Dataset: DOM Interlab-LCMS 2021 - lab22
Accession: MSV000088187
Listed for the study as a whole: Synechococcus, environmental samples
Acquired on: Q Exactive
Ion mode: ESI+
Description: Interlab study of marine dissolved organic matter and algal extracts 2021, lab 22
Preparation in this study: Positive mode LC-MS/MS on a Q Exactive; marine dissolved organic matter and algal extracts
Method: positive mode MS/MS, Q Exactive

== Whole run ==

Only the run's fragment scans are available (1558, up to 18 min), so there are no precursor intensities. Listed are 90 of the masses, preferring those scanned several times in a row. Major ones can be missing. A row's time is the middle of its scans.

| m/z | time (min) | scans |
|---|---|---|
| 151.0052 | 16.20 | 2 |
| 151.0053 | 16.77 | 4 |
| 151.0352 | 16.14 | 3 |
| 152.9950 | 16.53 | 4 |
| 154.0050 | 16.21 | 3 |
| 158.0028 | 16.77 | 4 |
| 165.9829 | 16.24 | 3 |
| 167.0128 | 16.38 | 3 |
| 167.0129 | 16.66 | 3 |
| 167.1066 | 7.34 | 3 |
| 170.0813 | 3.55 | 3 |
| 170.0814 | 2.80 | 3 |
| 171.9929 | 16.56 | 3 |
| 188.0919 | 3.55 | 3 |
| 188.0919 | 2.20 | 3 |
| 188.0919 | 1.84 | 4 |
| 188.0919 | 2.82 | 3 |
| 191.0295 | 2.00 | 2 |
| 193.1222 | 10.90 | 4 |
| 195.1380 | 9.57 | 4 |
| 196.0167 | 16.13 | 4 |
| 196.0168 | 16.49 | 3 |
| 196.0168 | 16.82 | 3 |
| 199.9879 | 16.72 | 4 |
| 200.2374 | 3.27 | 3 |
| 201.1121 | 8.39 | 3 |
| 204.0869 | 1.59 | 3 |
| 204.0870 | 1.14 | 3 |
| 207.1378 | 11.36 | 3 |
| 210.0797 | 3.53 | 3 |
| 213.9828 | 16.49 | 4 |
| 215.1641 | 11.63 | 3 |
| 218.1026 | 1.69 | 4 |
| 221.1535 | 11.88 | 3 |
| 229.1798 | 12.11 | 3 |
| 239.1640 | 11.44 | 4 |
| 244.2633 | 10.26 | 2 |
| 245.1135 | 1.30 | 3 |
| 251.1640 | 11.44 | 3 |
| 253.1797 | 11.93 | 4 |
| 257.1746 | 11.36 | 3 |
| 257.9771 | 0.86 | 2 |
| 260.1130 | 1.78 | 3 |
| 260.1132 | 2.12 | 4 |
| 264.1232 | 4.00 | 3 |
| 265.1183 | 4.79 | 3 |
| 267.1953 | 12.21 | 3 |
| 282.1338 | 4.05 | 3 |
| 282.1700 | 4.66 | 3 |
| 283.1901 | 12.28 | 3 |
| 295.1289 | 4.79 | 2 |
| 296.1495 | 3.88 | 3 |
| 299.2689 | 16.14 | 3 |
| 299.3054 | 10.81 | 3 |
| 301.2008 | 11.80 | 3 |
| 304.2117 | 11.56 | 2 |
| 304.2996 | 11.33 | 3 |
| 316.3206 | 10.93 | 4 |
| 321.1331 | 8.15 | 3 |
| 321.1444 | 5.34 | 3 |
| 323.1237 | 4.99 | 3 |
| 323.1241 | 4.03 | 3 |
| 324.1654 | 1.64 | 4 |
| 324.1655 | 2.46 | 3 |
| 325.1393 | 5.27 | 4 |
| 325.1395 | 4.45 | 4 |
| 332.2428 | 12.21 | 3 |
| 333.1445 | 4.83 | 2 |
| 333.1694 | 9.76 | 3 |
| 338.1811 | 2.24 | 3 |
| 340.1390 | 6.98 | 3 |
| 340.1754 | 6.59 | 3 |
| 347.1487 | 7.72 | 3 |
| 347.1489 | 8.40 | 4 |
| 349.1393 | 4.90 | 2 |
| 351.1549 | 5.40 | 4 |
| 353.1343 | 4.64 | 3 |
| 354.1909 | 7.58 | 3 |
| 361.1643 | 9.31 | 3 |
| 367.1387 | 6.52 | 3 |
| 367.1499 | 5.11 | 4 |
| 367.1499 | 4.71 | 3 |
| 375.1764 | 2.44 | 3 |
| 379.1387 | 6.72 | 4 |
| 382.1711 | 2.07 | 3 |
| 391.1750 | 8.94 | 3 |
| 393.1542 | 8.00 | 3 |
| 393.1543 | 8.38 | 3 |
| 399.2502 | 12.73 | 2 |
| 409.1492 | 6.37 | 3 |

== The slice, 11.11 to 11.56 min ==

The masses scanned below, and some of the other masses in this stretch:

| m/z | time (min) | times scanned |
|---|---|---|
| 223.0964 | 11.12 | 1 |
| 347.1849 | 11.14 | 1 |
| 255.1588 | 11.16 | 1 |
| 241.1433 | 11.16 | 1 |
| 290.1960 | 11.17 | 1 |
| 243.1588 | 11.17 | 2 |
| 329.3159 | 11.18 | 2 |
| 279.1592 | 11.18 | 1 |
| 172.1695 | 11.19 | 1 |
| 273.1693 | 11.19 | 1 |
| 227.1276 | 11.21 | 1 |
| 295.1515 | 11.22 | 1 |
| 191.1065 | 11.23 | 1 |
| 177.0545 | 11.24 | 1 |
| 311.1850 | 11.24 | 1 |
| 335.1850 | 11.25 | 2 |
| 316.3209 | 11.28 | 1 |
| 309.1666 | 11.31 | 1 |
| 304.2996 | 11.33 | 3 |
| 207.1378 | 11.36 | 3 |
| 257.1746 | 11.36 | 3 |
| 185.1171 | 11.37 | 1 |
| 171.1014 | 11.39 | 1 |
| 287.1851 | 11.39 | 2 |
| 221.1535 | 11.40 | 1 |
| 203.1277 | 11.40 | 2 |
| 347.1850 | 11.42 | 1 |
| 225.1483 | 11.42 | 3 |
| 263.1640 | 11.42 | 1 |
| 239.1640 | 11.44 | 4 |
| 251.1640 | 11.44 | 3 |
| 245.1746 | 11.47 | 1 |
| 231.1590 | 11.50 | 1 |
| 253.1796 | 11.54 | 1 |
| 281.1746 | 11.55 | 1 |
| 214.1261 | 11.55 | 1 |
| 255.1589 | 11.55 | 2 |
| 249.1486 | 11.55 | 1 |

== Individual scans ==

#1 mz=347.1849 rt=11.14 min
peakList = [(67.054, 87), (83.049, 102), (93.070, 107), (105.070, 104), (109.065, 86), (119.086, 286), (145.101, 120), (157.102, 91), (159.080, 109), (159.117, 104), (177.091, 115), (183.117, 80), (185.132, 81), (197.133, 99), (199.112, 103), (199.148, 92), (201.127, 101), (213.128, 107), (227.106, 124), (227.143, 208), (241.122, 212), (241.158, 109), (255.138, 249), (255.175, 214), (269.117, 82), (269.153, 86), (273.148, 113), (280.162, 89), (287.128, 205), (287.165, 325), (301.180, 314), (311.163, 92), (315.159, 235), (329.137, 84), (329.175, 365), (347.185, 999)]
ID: Composition C20H27O5+; not identified further. Confidence 0.99.
Peak formulas, by exact mass:
- 347.185 C20H27O5+ (precursor)
- 329.175 C20H25O4+ loss of H2O
- 315.159 C19H23O4+ loss of CH4O
- 311.163 C20H23O3+ loss of 2 H2O
- 301.180 C19H25O3+ loss of CH2O2
- 287.165 C18H23O3+ loss of C2H4O2
- 287.128 C17H19O4+ loss of C3H8O
- 273.148 C17H21O3+ loss of C3H6O2
- 269.153 C18H21O2+ loss of C2H6O3
- 269.117 C17H17O3+
- 255.175 C18H23O+ loss of C2H4O4
- 255.138 C17H19O2+ loss of C3H8O3
- 241.158 C17H21O+
- 241.122 C16H17O2+
- 227.143 C16H19O+
- 227.106 C15H15O2+
- 213.128 C15H17O+
- 201.127 C14H17O+
- 199.148 C15H19+
- 199.112 C14H15O+
- 197.133 C15H17+
- 185.132 C14H17+
- 183.117 C14H15+
- 177.091 C11H13O2+
- 159.117 C12H15+
- 159.080 C11H11O+
- 157.102 C12H13+
- 145.101 C11H13+
- 119.086 C9H11+
- 109.065 C7H9O+
- 105.070 C8H9+
- 93.070 C7H9+
- 83.049 C5H7O+
- 67.054 C5H7+

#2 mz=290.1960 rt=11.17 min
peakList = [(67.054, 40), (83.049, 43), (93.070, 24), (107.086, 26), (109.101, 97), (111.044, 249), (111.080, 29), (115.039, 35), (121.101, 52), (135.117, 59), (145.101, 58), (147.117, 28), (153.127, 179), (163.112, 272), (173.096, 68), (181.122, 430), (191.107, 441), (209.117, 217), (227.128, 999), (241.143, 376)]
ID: Level 3: related to the [M+NH4]+ ion of 4-Oxododecanedioic acid, O=C(O)CCCCCCCC(=O)CCC(=O)O, with +C2H4 (+28.0313 Da). That gives C14H24O5 ([M+NH4]+). The formula is firmer than the structure.
Peak formulas, by exact mass:
- 227.128 C12H19O4+
- 209.117 C12H17O3+
- 191.107 C12H15O2+
- 181.122 C11H17O2+
- 173.096 C12H13O+
- 163.112 C11H15O+
- 153.127 C10H17O+
- 147.117 C11H15+
- 145.101 C11H13+
- 135.117 C10H15+
- 121.101 C9H13+
- 111.080 C7H11O+
- 111.044 C6H7O2+
- 109.101 C8H13+
- 107.086 C8H11+
- 93.070 C7H9+
- 83.049 C5H7O+

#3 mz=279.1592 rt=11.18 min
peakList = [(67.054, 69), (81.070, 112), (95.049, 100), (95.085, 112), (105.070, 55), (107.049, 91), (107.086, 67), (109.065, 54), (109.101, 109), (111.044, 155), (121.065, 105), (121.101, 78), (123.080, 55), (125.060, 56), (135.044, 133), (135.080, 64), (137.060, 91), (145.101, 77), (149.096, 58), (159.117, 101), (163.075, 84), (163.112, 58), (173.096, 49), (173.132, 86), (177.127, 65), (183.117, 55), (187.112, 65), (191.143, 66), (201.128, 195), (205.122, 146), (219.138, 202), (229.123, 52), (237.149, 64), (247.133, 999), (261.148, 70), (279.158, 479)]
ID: Composition C16H23O4+; not identified further. Confidence 1.00.
Peak formulas, by exact mass:
- 279.158 C16H23O4+ (precursor)
- 261.148 C16H21O3+ loss of H2O
- 247.133 C15H19O3+ loss of CH4O
- 237.149 C14H21O3+ loss of C2H2O
- 229.123 C15H17O2+
- 219.138 C14H19O2+ loss of C2H4O2
- 205.122 C13H17O2+ loss of C3H6O2
- 201.128 C14H17O+ loss of C2H6O3
- 191.143 C13H19O+ loss of C3H4O3
- 187.112 C13H15O+ loss of C3H8O3
- 183.117 C14H15+
- 177.127 C12H17O+
- 173.132 C13H17+
- 173.096 C12H13O+
- 163.112 C11H15O+
- 163.075 C10H11O2+
- 159.117 C12H15+
- 149.096 C10H13O+
- 145.101 C11H13+
- 137.060 C8H9O2+
- 135.080 C9H11O+
- 135.044 C8H7O2+
- 125.060 C7H9O2+
- 123.080 C8H11O+
- 121.101 C9H13+
- 121.065 C8H9O+
- 111.044 C6H7O2+
- 109.101 C8H13+
- 109.065 C7H9O+
- 107.086 C8H11+
- 107.049 C7H7O+
- 105.070 C8H9+
- 95.085 C7H11+
- 95.049 C6H7O+
- 81.070 C6H9+
- 67.054 C5H7+

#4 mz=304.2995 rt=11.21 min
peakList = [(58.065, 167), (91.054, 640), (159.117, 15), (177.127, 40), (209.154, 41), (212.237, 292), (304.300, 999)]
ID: [M]+ of C21H38N: Benzododecinium, CCCCCCCCCCCC[N+](C)(C)Cc1ccccc1, or an isomer much like it. Confidence 0.96.
Peak formulas, by exact mass:
- 304.300 C21H38N+ (precursor)
- 212.237 C14H30N+ loss of C7H8
- 91.054 C7H7+
- 58.065 C3H8N+

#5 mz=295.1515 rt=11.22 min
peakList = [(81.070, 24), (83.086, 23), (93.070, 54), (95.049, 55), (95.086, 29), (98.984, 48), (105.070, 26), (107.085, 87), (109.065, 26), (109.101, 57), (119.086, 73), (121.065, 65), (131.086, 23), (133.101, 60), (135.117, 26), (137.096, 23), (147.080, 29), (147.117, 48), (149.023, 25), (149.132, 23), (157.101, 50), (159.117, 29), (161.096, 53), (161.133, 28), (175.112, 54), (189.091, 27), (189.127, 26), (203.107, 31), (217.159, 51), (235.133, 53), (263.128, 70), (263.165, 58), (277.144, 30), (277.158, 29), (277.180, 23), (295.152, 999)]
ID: Comes out with scan 2, and together they fit one molecule, C14H24O5, as [M+NH4]+ there and [M+Na]+ here. So this ion is probably C14H24NaO5+.
Peak formulas, by exact mass:
- 295.152 C14H24NaO5+ (precursor)
- 235.133 C14H19O3+
- 203.107 C13H15O2+
- 189.127 C13H17O+
- 189.091 C12H13O2+
- 175.112 C12H15O+
- 161.133 C12H17+
- 161.096 C11H13O+
- 159.117 C12H15+
- 157.101 C12H13+
- 149.132 C11H17+
- 147.117 C11H15+
- 147.080 C10H11O+
- 137.096 C9H13O+
- 135.117 C10H15+
- 133.101 C10H13+
- 131.086 C10H11+
- 121.065 C8H9O+
- 119.086 C9H11+
- 109.101 C8H13+
- 109.065 C7H9O+
- 107.085 C8H11+
- 105.070 C8H9+
- 95.086 C7H11+
- 95.049 C6H7O+
- 93.070 C7H9+
- 83.086 C6H11+
- 81.070 C6H9+

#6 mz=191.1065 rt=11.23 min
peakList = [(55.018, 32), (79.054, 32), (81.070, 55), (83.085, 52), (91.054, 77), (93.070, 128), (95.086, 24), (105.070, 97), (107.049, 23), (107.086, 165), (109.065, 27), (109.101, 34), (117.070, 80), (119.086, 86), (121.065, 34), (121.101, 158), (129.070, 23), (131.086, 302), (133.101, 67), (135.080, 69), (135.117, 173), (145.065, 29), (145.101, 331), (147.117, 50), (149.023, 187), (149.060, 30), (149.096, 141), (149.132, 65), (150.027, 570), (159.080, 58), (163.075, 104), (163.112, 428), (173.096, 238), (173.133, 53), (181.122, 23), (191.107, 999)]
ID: Composition C12H15O2+; not identified further. Confidence 1.00.
Peak formulas, by exact mass:
- 191.107 C12H15O2+ (precursor)
- 173.096 C12H13O+ loss of H2O
- 163.112 C11H15O+ loss of CO
- 163.075 C10H11O2+ loss of C2H4
- 159.080 C11H11O+ loss of CH4O
- 149.096 C10H13O+ loss of C2H2O
- 149.060 C9H9O2+ loss of C3H6
- 147.117 C11H15+ loss of CO2
- 145.101 C11H13+ loss of CH2O2
- 145.065 C10H9O+ loss of C2H6O
- 135.117 C10H15+ loss of C2O2
- 135.080 C9H11O+ loss of C3H4O
- 133.101 C10H13+ loss of C2H2O2
- 131.086 C10H11+ loss of C2H4O2
- 129.070 C10H9+ loss of C2H6O2
- 121.101 C9H13+ loss of C3H2O2
- 121.065 C8H9O+ loss of C4H6O
- 119.086 C9H11+ loss of C3H4O2
- 117.070 C9H9+ loss of C3H6O2
- 109.101 C8H13+ loss of C4H2O2
- 109.065 C7H9O+ loss of C5H6O
- 107.086 C8H11+ loss of C4H4O2
- 105.070 C8H9+ loss of C4H6O2
- 95.086 C7H11+ loss of C5H4O2
- 93.070 C7H9+ loss of C5H6O2
- 91.054 C7H7+
- 83.085 C6H11+
- 81.070 C6H9+
- 79.054 C6H7+
- 55.018 C3H3O+

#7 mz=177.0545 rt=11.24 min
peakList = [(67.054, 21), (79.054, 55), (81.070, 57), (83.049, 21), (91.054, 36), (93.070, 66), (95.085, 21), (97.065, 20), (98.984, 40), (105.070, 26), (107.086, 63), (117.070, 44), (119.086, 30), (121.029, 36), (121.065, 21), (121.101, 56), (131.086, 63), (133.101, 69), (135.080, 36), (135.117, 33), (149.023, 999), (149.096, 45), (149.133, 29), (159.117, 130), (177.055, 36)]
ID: [M+H-H2O]+ of C10H10O4; best candidate, uncertain: Monoethyl phthalate, CCOC(=O)c1ccccc1C(=O)O. Confidence 0.63.
Peak formulas, by exact mass:
- 177.055 C10H9O3+ (precursor)
- 149.023 C8H5O3+ loss of C2H4
- 93.070 C7H9+ loss of C3O3
- 79.054 C6H7+ loss of C4H2O3
Chance of each structure for C10H10O4 [M+H-H2O]+:
- Monoethyl phthalate, CCOC(=O)c1ccccc1C(=O)O: 63%
- none of these: 37%

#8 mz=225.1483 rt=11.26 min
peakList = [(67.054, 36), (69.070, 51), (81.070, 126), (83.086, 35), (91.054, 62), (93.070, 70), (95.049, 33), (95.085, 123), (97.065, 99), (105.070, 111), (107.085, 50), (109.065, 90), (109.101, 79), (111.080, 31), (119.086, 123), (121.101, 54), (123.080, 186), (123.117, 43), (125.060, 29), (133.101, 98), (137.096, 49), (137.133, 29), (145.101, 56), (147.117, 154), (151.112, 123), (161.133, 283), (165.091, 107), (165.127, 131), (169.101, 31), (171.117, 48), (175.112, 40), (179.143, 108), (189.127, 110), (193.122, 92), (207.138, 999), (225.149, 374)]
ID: Composition C13H21O3+; not identified further. Confidence 1.00.
Peak formulas, by exact mass:
- 225.149 C13H21O3+ (precursor)
- 207.138 C13H19O2+ loss of H2O
- 193.122 C12H17O2+ loss of CH4O
- 189.127 C13H17O+ loss of 2 H2O
- 179.143 C12H19O+ loss of CH2O2
- 171.117 C13H15+ loss of 3 H2O
- 165.127 C11H17O+ loss of C2H4O2
- 165.091 C10H13O2+ loss of C3H8O
- 161.133 C12H17+ loss of CH2O2 + H2O
- 151.112 C10H15O+ loss of C3H6O2
- 147.117 C11H15+ loss of C2H6O3
- 145.101 C11H13+
- 137.096 C9H13O+ loss of C4H8O2
- 133.101 C10H13+ loss of C3H8O3
- 123.117 C9H15+
- 123.080 C8H11O+
- 121.101 C9H13+
- 119.086 C9H11+
- 109.101 C8H13+
- 109.065 C7H9O+
- 107.085 C8H11+
- 105.070 C8H9+
- 97.065 C6H9O+
- 95.085 C7H11+
- 93.070 C7H9+
- 91.054 C7H7+
- 81.070 C6H9+
- 69.070 C5H9+

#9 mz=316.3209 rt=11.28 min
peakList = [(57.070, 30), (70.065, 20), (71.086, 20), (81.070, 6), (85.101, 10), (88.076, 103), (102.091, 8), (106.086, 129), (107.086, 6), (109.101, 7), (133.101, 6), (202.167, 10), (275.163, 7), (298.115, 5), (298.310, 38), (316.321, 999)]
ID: Composition C19H42NO2+; not identified further. Confidence 1.00.
Peak formulas, by exact mass:
- 316.321 C19H42NO2+ (precursor)
- 298.310 C19H40NO+ loss of H2O
- 109.101 C8H13+
- 107.086 C8H11+
- 85.101 C6H13+
- 81.070 C6H9+
- 71.086 C5H11+
- 57.070 C4H9+

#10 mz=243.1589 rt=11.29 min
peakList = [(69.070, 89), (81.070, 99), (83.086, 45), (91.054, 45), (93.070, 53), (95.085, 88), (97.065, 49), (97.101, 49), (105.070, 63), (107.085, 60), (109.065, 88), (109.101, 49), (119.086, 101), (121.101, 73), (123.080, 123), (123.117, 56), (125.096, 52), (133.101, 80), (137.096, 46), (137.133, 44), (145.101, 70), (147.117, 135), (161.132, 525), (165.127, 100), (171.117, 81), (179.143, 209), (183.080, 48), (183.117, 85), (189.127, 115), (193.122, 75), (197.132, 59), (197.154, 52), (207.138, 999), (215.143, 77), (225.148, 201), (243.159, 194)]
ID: Composition C13H23O4+; not identified further. Confidence 1.00.
Peak formulas, by exact mass:
- 243.159 C13H23O4+ (precursor)
- 225.148 C13H21O3+ loss of H2O
- 207.138 C13H19O2+ loss of 2 H2O
- 197.154 C12H21O2+ loss of CH2O2
- 193.122 C12H17O2+
- 189.127 C13H17O+ loss of 3 H2O
- 179.143 C12H19O+ loss of CH2O2 + H2O
- 171.117 C13H15+
- 165.127 C11H17O+ loss of C2H6O3
- 161.132 C12H17+
- 147.117 C11H15+
- 145.101 C11H13+
- 137.133 C10H17+
- 137.096 C9H13O+
- 133.101 C10H13+
- 125.096 C8H13O+
- 123.117 C9H15+
- 123.080 C8H11O+
- 121.101 C9H13+
- 119.086 C9H11+
- 109.101 C8H13+
- 109.065 C7H9O+
- 107.085 C8H11+
- 105.070 C8H9+
- 97.101 C7H13+
- 97.065 C6H9O+
- 95.085 C7H11+
- 93.070 C7H9+
- 91.054 C7H7+
- 83.086 C6H11+
- 81.070 C6H9+
- 69.070 C5H9+

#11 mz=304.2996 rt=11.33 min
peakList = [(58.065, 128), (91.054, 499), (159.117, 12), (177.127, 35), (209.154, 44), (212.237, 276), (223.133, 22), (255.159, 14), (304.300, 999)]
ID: [M]+ of C21H38N: Benzododecinium, CCCCCCCCCCCC[N+](C)(C)Cc1ccccc1, or an isomer much like it. Confidence 0.96. Class: Benzene and substituted derivatives.
Peak formulas, by exact mass:
- 304.300 C21H38N+ (precursor)
- 212.237 C14H30N+ loss of C7H8
- 91.054 C7H7+
- 58.065 C3H8N+

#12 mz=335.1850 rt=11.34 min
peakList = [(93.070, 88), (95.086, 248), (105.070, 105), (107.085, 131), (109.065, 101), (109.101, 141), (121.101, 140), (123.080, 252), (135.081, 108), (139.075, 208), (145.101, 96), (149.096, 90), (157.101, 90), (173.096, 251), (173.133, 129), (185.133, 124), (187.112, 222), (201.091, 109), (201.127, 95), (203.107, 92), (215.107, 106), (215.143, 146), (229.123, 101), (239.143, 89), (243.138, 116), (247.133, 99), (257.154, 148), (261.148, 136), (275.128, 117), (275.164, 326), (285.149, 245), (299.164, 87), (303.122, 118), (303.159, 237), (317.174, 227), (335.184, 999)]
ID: Composition C19H27O5+; not identified further. Confidence 0.99.
Peak formulas, by exact mass:
- 335.184 C19H27O5+ (precursor)
- 317.174 C19H25O4+ loss of H2O
- 303.159 C18H23O4+ loss of CH4O
- 299.164 C19H23O3+ loss of 2 H2O
- 285.149 C18H21O3+
- 275.164 C17H23O3+ loss of C2H4O2
- 275.128 C16H19O4+ loss of C3H8O
- 261.148 C16H21O3+ loss of C3H6O2
- 257.154 C17H21O2+ loss of C2H6O3
- 247.133 C15H19O3+ loss of C4H8O2
- 243.138 C16H19O2+ loss of C3H8O3
- 239.143 C17H19O+
- 229.123 C15H17O2+
- 215.143 C15H19O+
- 215.107 C14H15O2+
- 203.107 C13H15O2+
- 201.127 C14H17O+
- 201.091 C13H13O2+
- 187.112 C13H15O+
- 185.133 C14H17+
- 173.133 C13H17+
- 173.096 C12H13O+
- 157.101 C12H13+
- 149.096 C10H13O+
- 145.101 C11H13+
- 139.075 C8H11O2+
- 135.081 C9H11O+
- 123.080 C8H11O+
- 121.101 C9H13+
- 109.101 C8H13+
- 109.065 C7H9O+
- 107.085 C8H11+
- 105.070 C8H9+
- 95.086 C7H11+
- 93.070 C7H9+

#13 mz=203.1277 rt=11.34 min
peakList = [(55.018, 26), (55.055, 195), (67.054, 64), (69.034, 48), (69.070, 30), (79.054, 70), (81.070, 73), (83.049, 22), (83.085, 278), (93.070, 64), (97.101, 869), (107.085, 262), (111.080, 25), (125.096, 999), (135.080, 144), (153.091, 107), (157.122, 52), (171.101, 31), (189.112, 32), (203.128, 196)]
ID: Composition C10H19O4+; not identified further. May be an in-source fragment. Confidence 1.00.
Peak formulas, by exact mass:
- 203.128 C10H19O4+ (precursor)
- 157.122 C9H17O2+ loss of CH2O2
- 153.091 C9H13O2+
- 135.080 C9H11O+
- 125.096 C8H13O+ loss of C2H6O3
- 107.085 C8H11+
- 97.101 C7H13+
- 93.070 C7H9+
- 83.085 C6H11+
- 81.070 C6H9+
- 79.054 C6H7+
- 69.034 C4H5O+
- 67.054 C5H7+
- 55.055 C4H7+

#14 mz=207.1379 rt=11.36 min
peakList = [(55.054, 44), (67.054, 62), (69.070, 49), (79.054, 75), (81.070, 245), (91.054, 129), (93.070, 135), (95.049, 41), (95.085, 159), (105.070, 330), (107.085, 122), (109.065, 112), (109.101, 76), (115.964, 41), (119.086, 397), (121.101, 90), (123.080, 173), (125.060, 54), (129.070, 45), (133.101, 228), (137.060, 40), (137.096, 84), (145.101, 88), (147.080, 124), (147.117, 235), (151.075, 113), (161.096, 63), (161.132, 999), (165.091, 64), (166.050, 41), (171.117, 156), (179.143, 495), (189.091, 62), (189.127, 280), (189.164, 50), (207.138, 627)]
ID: Composition C13H19O2+; not identified further. Confidence 1.00.
Peak formulas, by exact mass:
- 207.138 C13H19O2+ (precursor)
- 189.127 C13H17O+ loss of H2O
- 179.143 C12H19O+ loss of CO
- 171.117 C13H15+ loss of 2 H2O
- 165.091 C10H13O2+ loss of C3H6
- 161.132 C12H17+ loss of CH2O2
- 161.096 C11H13O+ loss of C2H6O
- 151.075 C9H11O2+ loss of C4H8
- 147.117 C11H15+ loss of C2H4O2
- 147.080 C10H11O+ loss of C3H8O
- 145.101 C11H13+ loss of C2H6O2
- 137.096 C9H13O+ loss of C4H6O
- 133.101 C10H13+ loss of C3H6O2
- 129.070 C10H9+
- 125.060 C7H9O2+ loss of C6H10
- 123.080 C8H11O+ loss of C5H8O
- 121.101 C9H13+ loss of C4H6O2
- 119.086 C9H11+ loss of C4H8O2
- 109.101 C8H13+ loss of C5H6O2
- 109.065 C7H9O+ loss of C6H10O
- 107.085 C8H11+
- 105.070 C8H9+
- 95.085 C7H11+
- 95.049 C6H7O+
- 93.070 C7H9+
- 91.054 C7H7+
- 81.070 C6H9+
- 79.054 C6H7+
- 69.070 C5H9+
- 67.054 C5H7+
- 55.054 C4H7+

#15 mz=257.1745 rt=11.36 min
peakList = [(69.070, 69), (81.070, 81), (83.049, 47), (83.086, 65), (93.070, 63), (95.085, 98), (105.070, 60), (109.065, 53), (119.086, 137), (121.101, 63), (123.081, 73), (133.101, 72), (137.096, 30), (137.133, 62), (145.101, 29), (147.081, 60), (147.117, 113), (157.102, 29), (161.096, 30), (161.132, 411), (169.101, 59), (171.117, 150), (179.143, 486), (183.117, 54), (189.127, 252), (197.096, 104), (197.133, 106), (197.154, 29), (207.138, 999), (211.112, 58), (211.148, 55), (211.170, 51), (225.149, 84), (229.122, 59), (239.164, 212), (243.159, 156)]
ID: Composition C14H25O4+; not identified further. Confidence 1.00.
Peak formulas, by exact mass:
- 243.159 C13H23O4+ loss of CH2
- 239.164 C14H23O3+ loss of H2O
- 225.149 C13H21O3+ loss of CH4O
- 211.170 C13H23O2+ loss of CH2O2
- 207.138 C13H19O2+
- 189.127 C13H17O+
- 179.143 C12H19O+ loss of C2H6O3
- 171.117 C13H15+
- 169.101 C13H13+
- 161.132 C12H17+
- 147.117 C11H15+
- 137.133 C10H17+
- 133.101 C10H13+
- 123.081 C8H11O+
- 121.101 C9H13+
- 119.086 C9H11+
- 109.065 C7H9O+
- 105.070 C8H9+
- 95.085 C7H11+
- 93.070 C7H9+
- 83.086 C6H11+
- 83.049 C5H7O+
- 81.070 C6H9+
- 69.070 C5H9+

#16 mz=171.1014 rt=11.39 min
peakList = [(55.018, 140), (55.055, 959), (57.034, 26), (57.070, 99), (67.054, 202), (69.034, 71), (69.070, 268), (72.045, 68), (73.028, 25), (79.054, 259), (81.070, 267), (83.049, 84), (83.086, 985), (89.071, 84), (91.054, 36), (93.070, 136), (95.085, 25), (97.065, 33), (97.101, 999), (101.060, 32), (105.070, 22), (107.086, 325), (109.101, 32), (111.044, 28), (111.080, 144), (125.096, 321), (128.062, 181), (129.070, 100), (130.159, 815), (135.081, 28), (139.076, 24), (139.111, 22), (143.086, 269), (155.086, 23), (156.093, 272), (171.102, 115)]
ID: Composition C9H15O3+; not identified further. Confidence 1.00.
Peak formulas, by exact mass:
- 171.102 C9H15O3+ (precursor)
- 125.096 C8H13O+ loss of CH2O2
- 111.080 C7H11O+ loss of C2H4O2
- 107.086 C8H11+ loss of CH2O2 + H2O
- 97.101 C7H13+ loss of C2H2O3
- 93.070 C7H9+ loss of C2H6O3
- 83.086 C6H11+ loss of C3H4O3
- 83.049 C5H7O+ loss of C4H8O2
- 81.070 C6H9+ loss of C3H6O3
- 79.054 C6H7+ loss of C3H8O3
- 69.070 C5H9+
- 69.034 C4H5O+
- 67.054 C5H7+
- 57.070 C4H9+
- 55.055 C4H7+
- 55.018 C3H3O+

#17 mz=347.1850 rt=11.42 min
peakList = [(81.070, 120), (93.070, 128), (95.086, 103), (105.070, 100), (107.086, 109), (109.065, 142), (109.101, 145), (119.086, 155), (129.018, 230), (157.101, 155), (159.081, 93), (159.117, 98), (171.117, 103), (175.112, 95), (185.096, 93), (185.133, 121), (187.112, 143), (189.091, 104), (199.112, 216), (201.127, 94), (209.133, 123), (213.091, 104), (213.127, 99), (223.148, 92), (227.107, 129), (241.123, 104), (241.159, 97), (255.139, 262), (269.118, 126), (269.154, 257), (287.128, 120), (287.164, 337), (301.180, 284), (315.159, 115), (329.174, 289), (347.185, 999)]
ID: Composition C20H27O5+; not identified further. Confidence 0.99.
Peak formulas, by exact mass:
- 347.185 C20H27O5+ (precursor)
- 329.174 C20H25O4+ loss of H2O
- 315.159 C19H23O4+ loss of CH4O
- 301.180 C19H25O3+ loss of CH2O2
- 287.164 C18H23O3+ loss of C2H4O2
- 287.128 C17H19O4+ loss of C3H8O
- 269.154 C18H21O2+ loss of C2H6O3
- 269.118 C17H17O3+
- 255.139 C17H19O2+ loss of C3H8O3
- 241.159 C17H21O+
- 241.123 C16H17O2+
- 227.107 C15H15O2+
- 223.148 C17H19+
- 213.127 C15H17O+
- 213.091 C14H13O2+
- 209.133 C16H17+
- 201.127 C14H17O+
- 199.112 C14H15O+
- 189.091 C12H13O2+
- 187.112 C13H15O+
- 185.133 C14H17+
- 185.096 C13H13O+
- 175.112 C12H15O+
- 171.117 C13H15+
- 159.117 C12H15+
- 159.081 C11H11O+
- 157.101 C12H13+
- 129.018 C5H5O4+
- 119.086 C9H11+
- 109.101 C8H13+
- 109.065 C7H9O+
- 107.086 C8H11+
- 105.070 C8H9+
- 95.086 C7H11+
- 93.070 C7H9+
- 81.070 C6H9+

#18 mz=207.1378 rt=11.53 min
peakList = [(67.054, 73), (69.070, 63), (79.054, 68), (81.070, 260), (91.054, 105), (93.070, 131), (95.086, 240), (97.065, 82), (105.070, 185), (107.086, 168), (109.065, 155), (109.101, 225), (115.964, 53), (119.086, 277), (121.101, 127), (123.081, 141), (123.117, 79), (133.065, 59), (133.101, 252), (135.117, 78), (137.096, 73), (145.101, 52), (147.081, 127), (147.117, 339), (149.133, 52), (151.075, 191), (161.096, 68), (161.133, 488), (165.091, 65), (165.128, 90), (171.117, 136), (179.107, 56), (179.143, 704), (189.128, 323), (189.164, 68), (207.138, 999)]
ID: Composition C13H19O2+; not identified further. Confidence 1.00.
Peak formulas, by exact mass:
- 207.138 C13H19O2+ (precursor)
- 189.128 C13H17O+ loss of H2O
- 179.143 C12H19O+ loss of CO
- 179.107 C11H15O2+ loss of C2H4
- 171.117 C13H15+ loss of 2 H2O
- 165.128 C11H17O+ loss of C2H2O
- 165.091 C10H13O2+ loss of C3H6
- 161.133 C12H17+ loss of CH2O2
- 161.096 C11H13O+ loss of C2H6O
- 151.075 C9H11O2+ loss of C4H8
- 149.133 C11H17+ loss of C2H2O2
- 147.117 C11H15+ loss of C2H4O2
- 147.081 C10H11O+ loss of C3H8O
- 145.101 C11H13+ loss of C2H6O2
- 137.096 C9H13O+ loss of C4H6O
- 135.117 C10H15+ loss of C3H4O2
- 133.101 C10H13+ loss of C3H6O2
- 133.065 C9H9O+ loss of C4H10O
- 123.117 C9H15+ loss of C4H4O2
- 123.081 C8H11O+ loss of C5H8O
- 121.101 C9H13+ loss of C4H6O2
- 119.086 C9H11+ loss of C4H8O2
- 109.101 C8H13+ loss of C5H6O2
- 109.065 C7H9O+ loss of C6H10O
- 107.086 C8H11+
- 105.070 C8H9+
- 97.065 C6H9O+
- 95.086 C7H11+
- 93.070 C7H9+
- 91.054 C7H7+
- 81.070 C6H9+
- 79.054 C6H7+
- 69.070 C5H9+
- 67.054 C5H7+

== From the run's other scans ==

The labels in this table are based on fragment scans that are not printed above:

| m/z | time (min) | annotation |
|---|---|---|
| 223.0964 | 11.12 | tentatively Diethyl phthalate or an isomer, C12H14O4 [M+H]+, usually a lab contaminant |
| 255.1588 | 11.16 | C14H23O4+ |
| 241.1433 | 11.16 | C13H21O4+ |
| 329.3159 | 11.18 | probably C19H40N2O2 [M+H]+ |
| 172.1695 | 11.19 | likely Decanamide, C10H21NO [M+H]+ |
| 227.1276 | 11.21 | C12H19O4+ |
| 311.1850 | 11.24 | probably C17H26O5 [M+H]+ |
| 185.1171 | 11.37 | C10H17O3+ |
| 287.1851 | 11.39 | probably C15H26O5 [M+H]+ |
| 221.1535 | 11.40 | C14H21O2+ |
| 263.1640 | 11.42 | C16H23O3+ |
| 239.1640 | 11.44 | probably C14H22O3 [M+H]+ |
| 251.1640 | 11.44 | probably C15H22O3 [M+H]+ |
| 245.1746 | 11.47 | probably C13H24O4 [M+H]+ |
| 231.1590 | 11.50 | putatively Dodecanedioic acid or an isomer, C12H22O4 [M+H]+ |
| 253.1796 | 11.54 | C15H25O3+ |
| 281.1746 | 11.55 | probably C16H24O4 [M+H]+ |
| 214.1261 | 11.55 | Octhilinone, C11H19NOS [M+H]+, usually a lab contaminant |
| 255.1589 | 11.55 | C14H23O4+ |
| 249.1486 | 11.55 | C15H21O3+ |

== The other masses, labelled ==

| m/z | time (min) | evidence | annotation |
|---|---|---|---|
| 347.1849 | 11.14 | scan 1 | C20H27O5+ |
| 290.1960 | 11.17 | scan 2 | probably C14H24O5 [M+NH4]+ |
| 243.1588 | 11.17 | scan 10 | C13H23O4+ |
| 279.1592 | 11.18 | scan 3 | C16H23O4+ |
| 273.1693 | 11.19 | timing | probably [M+H]+ of the molecule that gives 290.1960 (C14H24O5) |
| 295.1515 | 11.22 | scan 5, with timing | probably [M+Na]+ of the molecule that gives 290.1960 (C14H24O5) |
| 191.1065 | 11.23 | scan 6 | C12H15O2+ |
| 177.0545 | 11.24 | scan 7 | tentatively Monoethyl phthalate, C10H10O4 [M+H-H2O]+, usually a lab contaminant |
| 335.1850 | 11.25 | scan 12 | C19H27O5+ |
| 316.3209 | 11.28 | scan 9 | C19H42NO2+ |
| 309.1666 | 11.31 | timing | probably [M+Na]+ of the molecule that gives 287.1851 (C15H26O5) |
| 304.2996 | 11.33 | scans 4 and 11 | Benzododecinium or an isomer, C21H38N [M]+, usually a lab contaminant |
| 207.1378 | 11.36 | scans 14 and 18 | C13H19O2+ |
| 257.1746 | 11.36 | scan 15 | C14H25O4+ |
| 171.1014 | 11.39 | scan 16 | C9H15O3+ |
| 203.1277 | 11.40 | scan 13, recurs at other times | C10H19O4+ (perhaps background, or a peak's tail) |
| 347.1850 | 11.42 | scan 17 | C20H27O5+ |
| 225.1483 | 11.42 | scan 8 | C13H21O3+ |

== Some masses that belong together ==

- At 11.17 min, 3 masses probably come from one molecule, C14H24O5: 290.1960 [M+NH4]+, 273.1693 [M+H]+ and 295.1515 [M+Na]+.
- At 11.39 min, 2 masses probably come from one molecule, C15H26O5: 287.1851 [M+H]+ and 309.1666 [M+Na]+.